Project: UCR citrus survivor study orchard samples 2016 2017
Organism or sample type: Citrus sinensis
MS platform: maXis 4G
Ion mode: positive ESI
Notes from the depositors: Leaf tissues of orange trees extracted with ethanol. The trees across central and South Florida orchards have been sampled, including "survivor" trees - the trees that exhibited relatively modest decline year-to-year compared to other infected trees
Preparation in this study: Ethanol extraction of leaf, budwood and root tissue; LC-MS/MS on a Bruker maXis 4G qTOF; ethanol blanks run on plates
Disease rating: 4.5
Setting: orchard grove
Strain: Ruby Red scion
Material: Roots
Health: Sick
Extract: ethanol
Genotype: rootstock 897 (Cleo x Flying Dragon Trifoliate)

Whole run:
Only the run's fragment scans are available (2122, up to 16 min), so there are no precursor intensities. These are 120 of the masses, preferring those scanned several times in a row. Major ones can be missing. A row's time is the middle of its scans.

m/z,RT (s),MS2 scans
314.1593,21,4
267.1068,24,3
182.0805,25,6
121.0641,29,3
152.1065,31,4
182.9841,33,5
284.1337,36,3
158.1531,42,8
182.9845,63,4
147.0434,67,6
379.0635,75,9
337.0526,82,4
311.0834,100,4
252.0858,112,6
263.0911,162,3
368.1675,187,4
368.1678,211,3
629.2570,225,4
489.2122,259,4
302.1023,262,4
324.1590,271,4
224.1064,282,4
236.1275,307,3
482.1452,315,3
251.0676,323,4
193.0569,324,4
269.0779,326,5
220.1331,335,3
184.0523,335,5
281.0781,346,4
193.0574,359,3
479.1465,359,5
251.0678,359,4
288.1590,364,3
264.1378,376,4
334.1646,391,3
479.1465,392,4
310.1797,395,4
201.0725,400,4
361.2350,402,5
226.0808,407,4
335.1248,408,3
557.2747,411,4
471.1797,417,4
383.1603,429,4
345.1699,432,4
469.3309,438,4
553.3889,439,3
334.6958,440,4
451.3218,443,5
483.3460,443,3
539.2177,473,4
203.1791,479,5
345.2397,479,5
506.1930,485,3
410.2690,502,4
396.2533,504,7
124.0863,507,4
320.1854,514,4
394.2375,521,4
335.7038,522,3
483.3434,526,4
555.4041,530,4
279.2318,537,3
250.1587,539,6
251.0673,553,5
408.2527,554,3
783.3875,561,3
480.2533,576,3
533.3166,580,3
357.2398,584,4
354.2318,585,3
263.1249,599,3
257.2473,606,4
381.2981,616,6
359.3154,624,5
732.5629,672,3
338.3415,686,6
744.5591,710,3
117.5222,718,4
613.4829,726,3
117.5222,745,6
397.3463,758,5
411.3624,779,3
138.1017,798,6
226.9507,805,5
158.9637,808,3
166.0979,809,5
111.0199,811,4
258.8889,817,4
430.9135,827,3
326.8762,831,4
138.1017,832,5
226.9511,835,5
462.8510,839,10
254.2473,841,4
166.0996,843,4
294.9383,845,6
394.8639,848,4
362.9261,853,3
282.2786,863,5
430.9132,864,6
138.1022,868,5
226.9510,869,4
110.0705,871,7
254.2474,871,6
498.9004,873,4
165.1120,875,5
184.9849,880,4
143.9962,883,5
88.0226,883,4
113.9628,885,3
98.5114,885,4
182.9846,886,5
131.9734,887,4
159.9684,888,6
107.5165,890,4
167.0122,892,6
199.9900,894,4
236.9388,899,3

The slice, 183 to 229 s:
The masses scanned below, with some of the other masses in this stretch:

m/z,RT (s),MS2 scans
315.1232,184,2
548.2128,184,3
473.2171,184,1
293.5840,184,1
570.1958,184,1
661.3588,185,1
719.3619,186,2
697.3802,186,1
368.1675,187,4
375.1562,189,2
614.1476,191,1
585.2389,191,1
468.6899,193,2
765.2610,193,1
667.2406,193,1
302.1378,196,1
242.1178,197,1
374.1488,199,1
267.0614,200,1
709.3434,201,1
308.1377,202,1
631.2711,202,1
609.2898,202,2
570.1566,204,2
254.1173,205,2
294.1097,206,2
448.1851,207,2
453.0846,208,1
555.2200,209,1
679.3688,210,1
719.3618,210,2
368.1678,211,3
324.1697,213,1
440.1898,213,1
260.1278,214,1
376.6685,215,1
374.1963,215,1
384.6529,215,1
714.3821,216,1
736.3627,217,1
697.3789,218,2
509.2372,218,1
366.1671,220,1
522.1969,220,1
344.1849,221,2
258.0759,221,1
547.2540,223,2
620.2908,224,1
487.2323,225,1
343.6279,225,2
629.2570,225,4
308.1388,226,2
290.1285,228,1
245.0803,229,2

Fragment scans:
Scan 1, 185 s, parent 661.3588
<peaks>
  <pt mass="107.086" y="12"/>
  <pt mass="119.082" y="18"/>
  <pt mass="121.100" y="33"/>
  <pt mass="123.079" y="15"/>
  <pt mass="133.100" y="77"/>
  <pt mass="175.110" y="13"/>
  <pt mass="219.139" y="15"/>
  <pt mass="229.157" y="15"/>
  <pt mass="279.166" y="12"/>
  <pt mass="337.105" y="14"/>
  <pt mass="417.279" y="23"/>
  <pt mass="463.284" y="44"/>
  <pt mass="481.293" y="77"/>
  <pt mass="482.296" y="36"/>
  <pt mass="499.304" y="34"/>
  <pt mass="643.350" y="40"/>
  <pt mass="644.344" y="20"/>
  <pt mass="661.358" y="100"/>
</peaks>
Ion formula probably C36H53O11+.
Fragment ions:
  661.358 C36H53O11+ (precursor)
  643.350 C36H51O10+ loss of H2O
  499.304 C30H43O6+
  481.293 C30H41O5+
  463.284 C30H39O4+
  337.105 C20H17O5+
  229.157 C16H21O+
  219.139 C14H19O2+
  175.110 C12H15O+
  133.100 C10H13+
  123.079 C8H11O+
  121.100 C9H13+
  107.086 C8H11+

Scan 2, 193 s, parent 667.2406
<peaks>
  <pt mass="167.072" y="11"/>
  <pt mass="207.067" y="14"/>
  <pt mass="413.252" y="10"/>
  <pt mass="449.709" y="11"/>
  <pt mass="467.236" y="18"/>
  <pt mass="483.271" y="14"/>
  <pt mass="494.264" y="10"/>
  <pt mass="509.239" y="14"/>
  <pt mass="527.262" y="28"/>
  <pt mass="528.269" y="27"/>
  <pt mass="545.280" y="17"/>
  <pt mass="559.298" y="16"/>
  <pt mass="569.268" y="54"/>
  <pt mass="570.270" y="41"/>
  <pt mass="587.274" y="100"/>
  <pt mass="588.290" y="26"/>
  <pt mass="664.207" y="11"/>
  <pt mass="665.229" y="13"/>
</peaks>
Ion formula probably C30H44NaO13S+. A better scan would help confirm this.

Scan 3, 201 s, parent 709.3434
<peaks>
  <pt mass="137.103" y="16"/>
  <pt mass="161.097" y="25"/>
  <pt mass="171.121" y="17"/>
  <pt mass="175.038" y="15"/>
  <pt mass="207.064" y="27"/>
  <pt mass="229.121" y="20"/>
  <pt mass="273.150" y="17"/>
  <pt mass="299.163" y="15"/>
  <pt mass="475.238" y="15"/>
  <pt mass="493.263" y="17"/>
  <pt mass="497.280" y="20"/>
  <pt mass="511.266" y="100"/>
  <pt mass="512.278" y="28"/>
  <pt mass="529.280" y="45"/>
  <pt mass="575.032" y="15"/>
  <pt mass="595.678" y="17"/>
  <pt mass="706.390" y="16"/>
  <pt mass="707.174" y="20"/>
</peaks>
Ion formula probably C36H53O14+.

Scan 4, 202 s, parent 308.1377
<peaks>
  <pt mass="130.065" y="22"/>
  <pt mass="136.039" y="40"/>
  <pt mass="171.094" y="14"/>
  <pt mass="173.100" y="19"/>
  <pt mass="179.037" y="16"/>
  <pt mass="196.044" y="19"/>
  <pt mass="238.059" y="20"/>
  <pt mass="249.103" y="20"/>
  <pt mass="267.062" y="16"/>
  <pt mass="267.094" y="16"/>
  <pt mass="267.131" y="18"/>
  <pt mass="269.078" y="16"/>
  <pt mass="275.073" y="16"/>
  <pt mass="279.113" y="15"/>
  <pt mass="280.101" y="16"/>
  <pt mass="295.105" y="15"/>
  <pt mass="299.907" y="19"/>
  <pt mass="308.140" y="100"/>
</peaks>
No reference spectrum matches. No confident formula. Fragments with one fitting formula: 130.065 C9H8N+. Possible markers: 130.065 (indole methylene).

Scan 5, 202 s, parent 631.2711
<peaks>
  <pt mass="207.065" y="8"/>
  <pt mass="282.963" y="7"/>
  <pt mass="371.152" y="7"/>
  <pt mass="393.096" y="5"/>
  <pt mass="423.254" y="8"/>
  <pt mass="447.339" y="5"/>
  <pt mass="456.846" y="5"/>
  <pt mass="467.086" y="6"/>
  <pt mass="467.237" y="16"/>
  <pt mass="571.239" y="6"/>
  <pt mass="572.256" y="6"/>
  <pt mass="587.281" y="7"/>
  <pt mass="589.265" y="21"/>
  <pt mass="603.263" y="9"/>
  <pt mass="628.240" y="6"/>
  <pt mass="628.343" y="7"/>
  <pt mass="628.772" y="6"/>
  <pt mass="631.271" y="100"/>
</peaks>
Ion formula probably C31H44NaO12+. This ion alone may not settle the call.
Fragment ions:
  631.271 C31H44NaO12+ (precursor)
  589.265 C31H41O11+
  587.281 C30H44NaO10+ loss of CO2
  393.096 C13H22NaO12+
  371.152 C14H27O11+
  207.065 C11H11O4+

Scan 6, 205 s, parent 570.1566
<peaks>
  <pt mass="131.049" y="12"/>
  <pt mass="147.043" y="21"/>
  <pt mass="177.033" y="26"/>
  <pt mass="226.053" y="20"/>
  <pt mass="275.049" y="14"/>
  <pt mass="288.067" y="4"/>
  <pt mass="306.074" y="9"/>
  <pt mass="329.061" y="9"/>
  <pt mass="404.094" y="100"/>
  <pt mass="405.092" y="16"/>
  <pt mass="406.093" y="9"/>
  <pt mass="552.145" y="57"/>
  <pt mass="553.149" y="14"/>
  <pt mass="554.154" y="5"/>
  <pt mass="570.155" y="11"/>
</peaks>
Best formula C22H22F3N7O8 as [M+H]+; not identified further.
Fragment ions:
  570.155 C22H23F3N7O8+ (precursor)
  552.145 C22H21F3N7O7+ loss of H2O

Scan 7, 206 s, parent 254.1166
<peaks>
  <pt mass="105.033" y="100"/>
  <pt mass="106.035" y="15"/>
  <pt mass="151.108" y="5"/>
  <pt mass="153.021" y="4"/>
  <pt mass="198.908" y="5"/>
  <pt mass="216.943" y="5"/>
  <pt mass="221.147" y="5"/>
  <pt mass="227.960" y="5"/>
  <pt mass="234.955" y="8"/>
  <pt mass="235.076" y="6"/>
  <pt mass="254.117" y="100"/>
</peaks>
Ion formula C16H16NO2+; adduct and structure open. A better scan would help confirm this.
Fragment ions:
  254.117 C16H16NO2+ (precursor)
  105.033 C7H5O+

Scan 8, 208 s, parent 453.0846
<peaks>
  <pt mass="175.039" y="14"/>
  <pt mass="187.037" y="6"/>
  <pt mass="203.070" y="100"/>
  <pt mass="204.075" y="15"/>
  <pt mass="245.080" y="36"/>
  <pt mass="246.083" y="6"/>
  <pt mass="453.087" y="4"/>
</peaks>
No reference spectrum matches. Candidate ion formulas, none certain: C12H25N2O12S2+ 0.10.

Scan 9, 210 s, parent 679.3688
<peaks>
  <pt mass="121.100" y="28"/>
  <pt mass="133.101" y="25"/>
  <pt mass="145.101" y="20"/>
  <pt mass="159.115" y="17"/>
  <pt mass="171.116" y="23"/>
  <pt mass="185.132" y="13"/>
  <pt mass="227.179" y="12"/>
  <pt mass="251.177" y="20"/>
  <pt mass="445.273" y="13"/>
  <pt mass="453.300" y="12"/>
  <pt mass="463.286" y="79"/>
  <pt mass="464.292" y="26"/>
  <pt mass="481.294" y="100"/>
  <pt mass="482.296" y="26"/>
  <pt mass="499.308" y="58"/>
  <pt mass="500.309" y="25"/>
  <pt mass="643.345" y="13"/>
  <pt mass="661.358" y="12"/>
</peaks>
C36H55O12+; most likely C36H54O12 as [M+H]+. No structure assigned.
Fragment ions:
  661.358 C36H53O11+ loss of H2O
  643.345 C36H51O10+ loss of 2 H2O
  499.308 C23H47O11+
  463.286 C23H43O9+
  251.177 C19H23+
  227.179 C17H23+
  185.132 C14H17+
  171.116 C13H15+
  159.115 C12H15+
  145.101 C11H13+
  133.101 C10H13+
  121.100 C9H13+

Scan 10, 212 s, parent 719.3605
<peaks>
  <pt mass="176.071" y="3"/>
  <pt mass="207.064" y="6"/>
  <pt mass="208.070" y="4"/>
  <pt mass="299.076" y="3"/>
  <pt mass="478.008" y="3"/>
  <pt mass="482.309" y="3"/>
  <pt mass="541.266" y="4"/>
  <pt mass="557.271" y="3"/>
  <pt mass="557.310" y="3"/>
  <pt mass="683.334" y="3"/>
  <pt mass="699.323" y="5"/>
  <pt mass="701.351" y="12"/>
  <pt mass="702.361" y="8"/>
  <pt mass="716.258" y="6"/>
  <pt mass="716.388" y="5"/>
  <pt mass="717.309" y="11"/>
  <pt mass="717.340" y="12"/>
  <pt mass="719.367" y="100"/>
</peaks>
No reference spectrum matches. No confident formula. Precursor loses H2O to 701.351, 2 H2O to 683.334, C6H10O5 to 557.310.

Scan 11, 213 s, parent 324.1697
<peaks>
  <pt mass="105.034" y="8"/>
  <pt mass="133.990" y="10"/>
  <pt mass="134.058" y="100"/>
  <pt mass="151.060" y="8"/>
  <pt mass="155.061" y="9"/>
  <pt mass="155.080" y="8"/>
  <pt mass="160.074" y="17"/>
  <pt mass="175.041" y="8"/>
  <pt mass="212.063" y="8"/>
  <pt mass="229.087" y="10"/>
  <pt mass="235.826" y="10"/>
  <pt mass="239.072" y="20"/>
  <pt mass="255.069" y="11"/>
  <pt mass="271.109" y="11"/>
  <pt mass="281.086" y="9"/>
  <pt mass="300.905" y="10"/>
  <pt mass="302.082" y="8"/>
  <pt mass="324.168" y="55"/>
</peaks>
Ion formula probably C19H22N3O2+.
Fragment ions:
  324.168 C19H22N3O2+ (precursor)
  160.074 C10H10NO+
  155.080 C7H11N2O2+
  155.061 C10H7N2+
  134.058 C8H8NO+
  105.034 C7H5O+

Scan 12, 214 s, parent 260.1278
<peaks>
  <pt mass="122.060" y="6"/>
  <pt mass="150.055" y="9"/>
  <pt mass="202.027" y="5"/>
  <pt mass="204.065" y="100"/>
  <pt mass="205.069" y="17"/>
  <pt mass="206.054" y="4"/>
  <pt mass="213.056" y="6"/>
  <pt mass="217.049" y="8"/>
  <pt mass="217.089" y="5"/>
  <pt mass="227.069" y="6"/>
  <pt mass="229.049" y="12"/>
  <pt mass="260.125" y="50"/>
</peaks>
C15H18NO3+; most likely C15H17NO3 as [M+H]+. No structure assigned. A better scan would help confirm this.
Fragment ions:
  260.125 C15H18NO3+ (precursor)
  204.065 C11H10NO3+ loss of C4H8
  150.055 C8H8NO2+
  122.060 C7H8NO+

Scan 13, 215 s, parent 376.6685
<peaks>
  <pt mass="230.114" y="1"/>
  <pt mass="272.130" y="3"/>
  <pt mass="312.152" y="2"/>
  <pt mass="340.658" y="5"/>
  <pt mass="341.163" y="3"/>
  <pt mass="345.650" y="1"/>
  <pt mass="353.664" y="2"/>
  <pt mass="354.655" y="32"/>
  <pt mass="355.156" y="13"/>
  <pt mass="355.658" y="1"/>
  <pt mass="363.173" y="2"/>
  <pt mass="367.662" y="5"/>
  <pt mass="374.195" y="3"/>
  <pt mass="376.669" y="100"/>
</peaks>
Reads as inorganic or metal-containing ion. A better scan would help confirm this.

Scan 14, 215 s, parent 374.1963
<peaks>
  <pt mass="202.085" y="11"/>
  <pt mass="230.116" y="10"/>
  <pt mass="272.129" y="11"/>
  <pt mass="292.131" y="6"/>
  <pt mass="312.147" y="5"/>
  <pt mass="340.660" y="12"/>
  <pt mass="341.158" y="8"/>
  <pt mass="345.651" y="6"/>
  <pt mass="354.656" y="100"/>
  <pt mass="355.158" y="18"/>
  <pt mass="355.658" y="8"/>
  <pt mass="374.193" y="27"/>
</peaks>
Ion formula C21H28NO5+; adduct and structure open. A better scan would help confirm this. Much of the strong signal is not assigned to this ion.

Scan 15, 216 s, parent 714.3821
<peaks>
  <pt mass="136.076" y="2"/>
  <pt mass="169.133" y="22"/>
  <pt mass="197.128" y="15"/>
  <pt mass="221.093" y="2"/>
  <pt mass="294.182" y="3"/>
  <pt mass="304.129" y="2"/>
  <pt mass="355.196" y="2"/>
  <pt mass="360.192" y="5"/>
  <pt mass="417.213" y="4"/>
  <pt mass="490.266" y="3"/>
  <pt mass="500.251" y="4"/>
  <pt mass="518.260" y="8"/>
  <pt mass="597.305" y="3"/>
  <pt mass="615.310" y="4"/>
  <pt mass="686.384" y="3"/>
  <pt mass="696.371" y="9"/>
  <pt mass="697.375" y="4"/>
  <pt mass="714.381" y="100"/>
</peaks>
C35H52N7O9+; most likely C35H51N7O9 as [M+H]+. No structure assigned. Likely class: Carboxylic acids and derivatives.
Ranked candidates for C35H51N7O9 [M+H]+:
  CC(C)C1NC(=O)C2CCCN2C(=O)C(C(C)C)NC(=O)C2CCCN2C(=O)C(C(C)O)NC(=O)CNC(=O)C(Cc2ccc(O)cc2)NC1=O (in silico): 21%
  none of these: 79%
Fragment ions:
  714.381 C35H52N7O9+ (precursor)
  696.371 C35H50N7O8+ loss of H2O
  686.384 C34H52N7O8+ loss of CO
  615.310 C30H43N6O8+ loss of C5H9NO
  500.251 C25H34N5O6+
  197.128 C10H17N2O2+
  169.133 C9H17N2O+
  136.076 C8H10NO+

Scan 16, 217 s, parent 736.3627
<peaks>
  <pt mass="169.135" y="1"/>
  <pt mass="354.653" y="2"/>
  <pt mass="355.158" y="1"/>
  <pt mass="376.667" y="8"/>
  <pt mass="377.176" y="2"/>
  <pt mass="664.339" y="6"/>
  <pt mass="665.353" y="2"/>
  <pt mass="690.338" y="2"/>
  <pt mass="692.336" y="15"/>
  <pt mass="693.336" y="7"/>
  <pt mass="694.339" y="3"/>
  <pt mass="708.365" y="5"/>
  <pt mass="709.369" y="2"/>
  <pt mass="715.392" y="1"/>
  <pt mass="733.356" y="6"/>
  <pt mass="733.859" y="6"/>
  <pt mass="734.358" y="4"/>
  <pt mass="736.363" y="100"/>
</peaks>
Elutes with scan 15, and the two masses fit one molecule, C35H51N7O9, as [M+H]+ there and [M+Na]+ here. The ion is then C35H51N7NaO9+.

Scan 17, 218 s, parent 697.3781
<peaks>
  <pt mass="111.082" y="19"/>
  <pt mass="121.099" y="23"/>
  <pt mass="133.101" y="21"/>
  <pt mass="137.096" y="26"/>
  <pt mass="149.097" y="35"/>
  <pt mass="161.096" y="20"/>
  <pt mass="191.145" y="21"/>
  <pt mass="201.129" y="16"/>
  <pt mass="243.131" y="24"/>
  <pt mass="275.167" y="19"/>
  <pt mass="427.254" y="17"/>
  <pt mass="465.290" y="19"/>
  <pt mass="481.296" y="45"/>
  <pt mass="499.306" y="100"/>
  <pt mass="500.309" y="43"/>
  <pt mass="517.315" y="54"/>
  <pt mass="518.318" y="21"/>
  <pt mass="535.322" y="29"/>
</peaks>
Ion formula probably C36H57O13+.
Fragment ions:
  535.322 C30H47O8+
  517.315 C30H45O7+
  481.296 C23H45O10+
  427.254 C19H39O10+
  161.096 C11H13O+
  137.096 C9H13O+
  133.101 C10H13+
  121.099 C9H13+

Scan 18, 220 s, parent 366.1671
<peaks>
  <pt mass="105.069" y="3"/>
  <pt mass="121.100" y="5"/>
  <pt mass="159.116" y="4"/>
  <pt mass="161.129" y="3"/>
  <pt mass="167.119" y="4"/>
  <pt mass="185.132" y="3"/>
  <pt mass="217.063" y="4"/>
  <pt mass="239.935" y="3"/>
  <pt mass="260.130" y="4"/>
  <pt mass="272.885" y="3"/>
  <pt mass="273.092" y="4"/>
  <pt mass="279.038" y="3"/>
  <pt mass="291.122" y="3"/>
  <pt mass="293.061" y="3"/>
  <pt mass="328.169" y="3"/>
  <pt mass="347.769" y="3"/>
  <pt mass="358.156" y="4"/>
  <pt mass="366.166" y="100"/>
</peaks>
Ion formula C20H25NNaO4+; adduct and structure open. This ion alone may not settle the call.

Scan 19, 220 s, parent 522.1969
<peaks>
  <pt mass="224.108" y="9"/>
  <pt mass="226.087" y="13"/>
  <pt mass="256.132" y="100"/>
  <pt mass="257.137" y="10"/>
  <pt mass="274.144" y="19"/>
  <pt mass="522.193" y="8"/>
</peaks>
Ion formula probably C25H32NO11+.
Fragment ions:
  522.193 C25H32NO11+ (precursor)
  274.144 C16H20NO3+
  256.132 C16H18NO2+
  226.087 C14H12NO2+

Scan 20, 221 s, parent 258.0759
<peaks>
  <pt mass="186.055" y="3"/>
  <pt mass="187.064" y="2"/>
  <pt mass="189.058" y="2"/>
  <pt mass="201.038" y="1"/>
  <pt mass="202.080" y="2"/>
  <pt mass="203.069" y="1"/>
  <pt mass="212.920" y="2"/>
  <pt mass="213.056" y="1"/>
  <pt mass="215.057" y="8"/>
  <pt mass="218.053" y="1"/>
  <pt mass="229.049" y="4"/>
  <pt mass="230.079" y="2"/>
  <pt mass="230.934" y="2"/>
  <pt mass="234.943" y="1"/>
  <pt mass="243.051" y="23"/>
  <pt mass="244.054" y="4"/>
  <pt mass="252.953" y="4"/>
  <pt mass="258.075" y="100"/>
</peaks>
C14H12NO4+; most likely C14H11NO4 as [M+H]+. No structure assigned.
Ranked candidates for C14H11NO4 [M+H]+:
  1,3,5-Trihydroxy-10-methylacridone, Cn1c2cc(O)cc(O)c2c(=O)c2cccc(O)c21: 9%
  9-methoxybenzo[g]quinoline-5,7,10-triol, COc1cc(O)cc2c(O)c3cccnc3c(O)c12: 7%
  4-hydroxy-9-methoxy-1-methylbenzo[f]indole-2,3-dione, COc1c2c(c(O)c3ccccc13)C(=O)C(=O)N2C: 4%
  none of these: 80%
Fragment ions:
  258.075 C14H12NO4+ (precursor)
  230.079 C13H12NO3+ loss of CO
  229.049 C13H9O4+ loss of CH3N
  203.069 C12H11O3+ loss of C2HNO
  186.055 C11H8NO2+ loss of C3H4O2

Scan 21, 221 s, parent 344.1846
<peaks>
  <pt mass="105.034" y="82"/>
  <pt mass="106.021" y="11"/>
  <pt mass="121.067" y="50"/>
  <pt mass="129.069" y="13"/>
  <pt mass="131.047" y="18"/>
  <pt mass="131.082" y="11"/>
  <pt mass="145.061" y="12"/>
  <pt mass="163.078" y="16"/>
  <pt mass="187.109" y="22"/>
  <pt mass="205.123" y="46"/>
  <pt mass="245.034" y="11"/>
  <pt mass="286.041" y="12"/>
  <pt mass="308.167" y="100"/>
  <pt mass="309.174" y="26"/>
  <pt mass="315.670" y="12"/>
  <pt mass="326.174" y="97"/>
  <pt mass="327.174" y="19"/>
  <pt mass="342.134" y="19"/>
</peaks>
Ion formula C20H26NO4+; adduct and structure open. A better scan would help confirm this.

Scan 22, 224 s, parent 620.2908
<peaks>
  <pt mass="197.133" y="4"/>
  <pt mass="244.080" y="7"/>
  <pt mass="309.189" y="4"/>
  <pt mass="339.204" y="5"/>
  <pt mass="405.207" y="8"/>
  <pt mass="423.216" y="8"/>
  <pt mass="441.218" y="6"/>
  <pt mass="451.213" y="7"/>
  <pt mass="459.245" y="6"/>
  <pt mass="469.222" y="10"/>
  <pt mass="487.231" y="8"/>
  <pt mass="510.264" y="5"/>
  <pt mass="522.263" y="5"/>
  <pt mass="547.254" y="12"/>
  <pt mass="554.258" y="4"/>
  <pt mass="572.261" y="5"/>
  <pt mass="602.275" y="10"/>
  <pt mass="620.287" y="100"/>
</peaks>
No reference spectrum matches. No confident formula. Precursor loses H2O to 602.275.

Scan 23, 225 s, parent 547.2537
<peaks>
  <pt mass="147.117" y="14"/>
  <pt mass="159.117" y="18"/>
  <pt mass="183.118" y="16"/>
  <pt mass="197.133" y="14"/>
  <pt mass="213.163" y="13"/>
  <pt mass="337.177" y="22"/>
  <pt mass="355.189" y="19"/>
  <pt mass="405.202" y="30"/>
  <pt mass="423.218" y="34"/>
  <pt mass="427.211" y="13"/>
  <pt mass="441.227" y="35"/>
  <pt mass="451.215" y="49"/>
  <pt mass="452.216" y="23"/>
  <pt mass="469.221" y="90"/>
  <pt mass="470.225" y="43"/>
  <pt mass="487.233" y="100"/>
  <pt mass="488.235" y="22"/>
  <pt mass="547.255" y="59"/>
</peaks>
Ion formula C29H39O10+; adduct and structure open.
Fragment ions:
  547.255 C29H39O10+ (precursor)
  487.233 C27H35O8+ loss of C2H4O2
  469.221 C27H33O7+ loss of C2H6O3
  441.227 C26H33O6+
  427.211 C25H31O6+
  405.202 C26H29O4+
  355.189 C22H27O4+
  337.177 C22H25O3+
  213.163 C16H21+
  197.133 C15H17+
  159.117 C12H15+
  147.117 C11H15+

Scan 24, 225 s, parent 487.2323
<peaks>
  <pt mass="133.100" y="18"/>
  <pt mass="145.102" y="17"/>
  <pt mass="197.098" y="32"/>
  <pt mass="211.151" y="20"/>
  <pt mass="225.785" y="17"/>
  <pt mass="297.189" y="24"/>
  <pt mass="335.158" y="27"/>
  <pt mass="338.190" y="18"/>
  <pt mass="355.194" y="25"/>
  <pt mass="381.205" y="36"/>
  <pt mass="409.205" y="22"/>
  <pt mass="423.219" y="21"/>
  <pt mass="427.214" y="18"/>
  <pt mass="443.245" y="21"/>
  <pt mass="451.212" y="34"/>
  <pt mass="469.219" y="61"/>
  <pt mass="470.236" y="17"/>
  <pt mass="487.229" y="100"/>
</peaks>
Ion formula probably C27H35O8+.

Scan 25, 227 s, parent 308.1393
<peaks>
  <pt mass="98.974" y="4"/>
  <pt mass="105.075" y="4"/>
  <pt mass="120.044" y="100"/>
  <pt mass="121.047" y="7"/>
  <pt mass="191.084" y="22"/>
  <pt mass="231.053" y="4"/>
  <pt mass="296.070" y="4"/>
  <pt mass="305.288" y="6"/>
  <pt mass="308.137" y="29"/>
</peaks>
C18H18N3O2+; most likely C18H17N3O2 as [M+H]+. No structure assigned. A better scan would help confirm this.
Fragment ions:
  308.137 C18H18N3O2+ (precursor)
  191.084 C15H11+
  120.044 C7H6NO+

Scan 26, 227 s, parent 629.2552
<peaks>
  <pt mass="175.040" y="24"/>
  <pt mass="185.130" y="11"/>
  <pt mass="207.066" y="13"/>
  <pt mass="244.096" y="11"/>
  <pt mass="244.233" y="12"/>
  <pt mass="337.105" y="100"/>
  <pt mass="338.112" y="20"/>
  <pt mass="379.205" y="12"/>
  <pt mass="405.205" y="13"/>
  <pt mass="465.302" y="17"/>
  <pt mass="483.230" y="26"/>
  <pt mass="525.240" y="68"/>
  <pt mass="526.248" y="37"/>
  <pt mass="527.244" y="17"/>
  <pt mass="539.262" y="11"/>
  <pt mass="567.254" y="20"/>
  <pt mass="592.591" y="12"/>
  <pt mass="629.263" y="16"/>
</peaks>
Ion formula probably C31H42NaO12+. A better scan would help confirm this.
Fragment ions:
  567.254 C30H40NaO9+ loss of CH2O3
  525.240 C28H38NaO8+
  483.230 C26H36NaO7+
  207.066 C11H11O4+
  175.040 C10H7O3+

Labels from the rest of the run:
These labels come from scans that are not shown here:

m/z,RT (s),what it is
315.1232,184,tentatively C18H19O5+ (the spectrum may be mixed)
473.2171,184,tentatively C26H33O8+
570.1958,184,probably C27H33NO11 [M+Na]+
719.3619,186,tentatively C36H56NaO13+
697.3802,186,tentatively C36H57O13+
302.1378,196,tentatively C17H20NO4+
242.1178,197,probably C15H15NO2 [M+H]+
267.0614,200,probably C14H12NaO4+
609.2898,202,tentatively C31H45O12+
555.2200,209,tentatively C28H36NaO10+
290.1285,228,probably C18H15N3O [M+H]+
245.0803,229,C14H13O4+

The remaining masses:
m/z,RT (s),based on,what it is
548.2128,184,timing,probably [M+H]+ of the molecule that gives 570.1958 (C27H33NO11)
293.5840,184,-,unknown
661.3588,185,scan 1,tentatively C36H53O11+
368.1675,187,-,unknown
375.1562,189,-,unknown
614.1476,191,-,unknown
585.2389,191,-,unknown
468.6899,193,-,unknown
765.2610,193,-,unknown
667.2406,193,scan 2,tentatively C30H44NaO13S+
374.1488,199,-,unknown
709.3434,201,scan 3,tentatively C36H53O14+
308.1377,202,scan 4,unknown
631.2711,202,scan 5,tentatively C31H44NaO12+
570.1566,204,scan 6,probably C22H22F3N7O8 [M+H]+
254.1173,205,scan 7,probably C16H16NO2+
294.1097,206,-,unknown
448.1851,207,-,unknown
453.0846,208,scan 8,unknown
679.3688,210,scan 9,probably C36H54O12 [M+H]+
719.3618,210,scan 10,unknown
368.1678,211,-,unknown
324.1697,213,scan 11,tentatively C19H22N3O2+
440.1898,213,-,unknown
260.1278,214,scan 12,probably C15H17NO3 [M+H]+
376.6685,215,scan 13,probably an inorganic or metal-containing ion
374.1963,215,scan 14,probably C21H28NO5+ (the spectrum may be mixed)
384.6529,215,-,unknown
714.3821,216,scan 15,probably C35H51N7O9 [M+H]+
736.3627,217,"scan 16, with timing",probably [M+Na]+ of the molecule that gives 714.3821 (C35H51N7O9)
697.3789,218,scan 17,tentatively C36H57O13+
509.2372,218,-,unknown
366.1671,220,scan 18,probably C20H25NNaO4+
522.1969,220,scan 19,tentatively C25H32NO11+
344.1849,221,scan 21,probably C20H26NO4+
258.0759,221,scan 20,probably C14H11NO4 [M+H]+
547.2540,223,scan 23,C29H39O10+
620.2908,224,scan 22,unknown
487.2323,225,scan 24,tentatively C27H35O8+
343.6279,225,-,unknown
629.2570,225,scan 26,tentatively C31H42NaO12+
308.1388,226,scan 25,probably C18H17N3O2 [M+H]+

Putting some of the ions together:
- At 184 s, 2 masses probably come from one molecule, C27H33NO11: 570.1958 [M+Na]+ and 548.2128 [M+H]+.
- At 216 s, 2 masses probably come from one molecule, C35H51N7O9: 714.3821 [M+H]+ and 736.3627 [M+Na]+.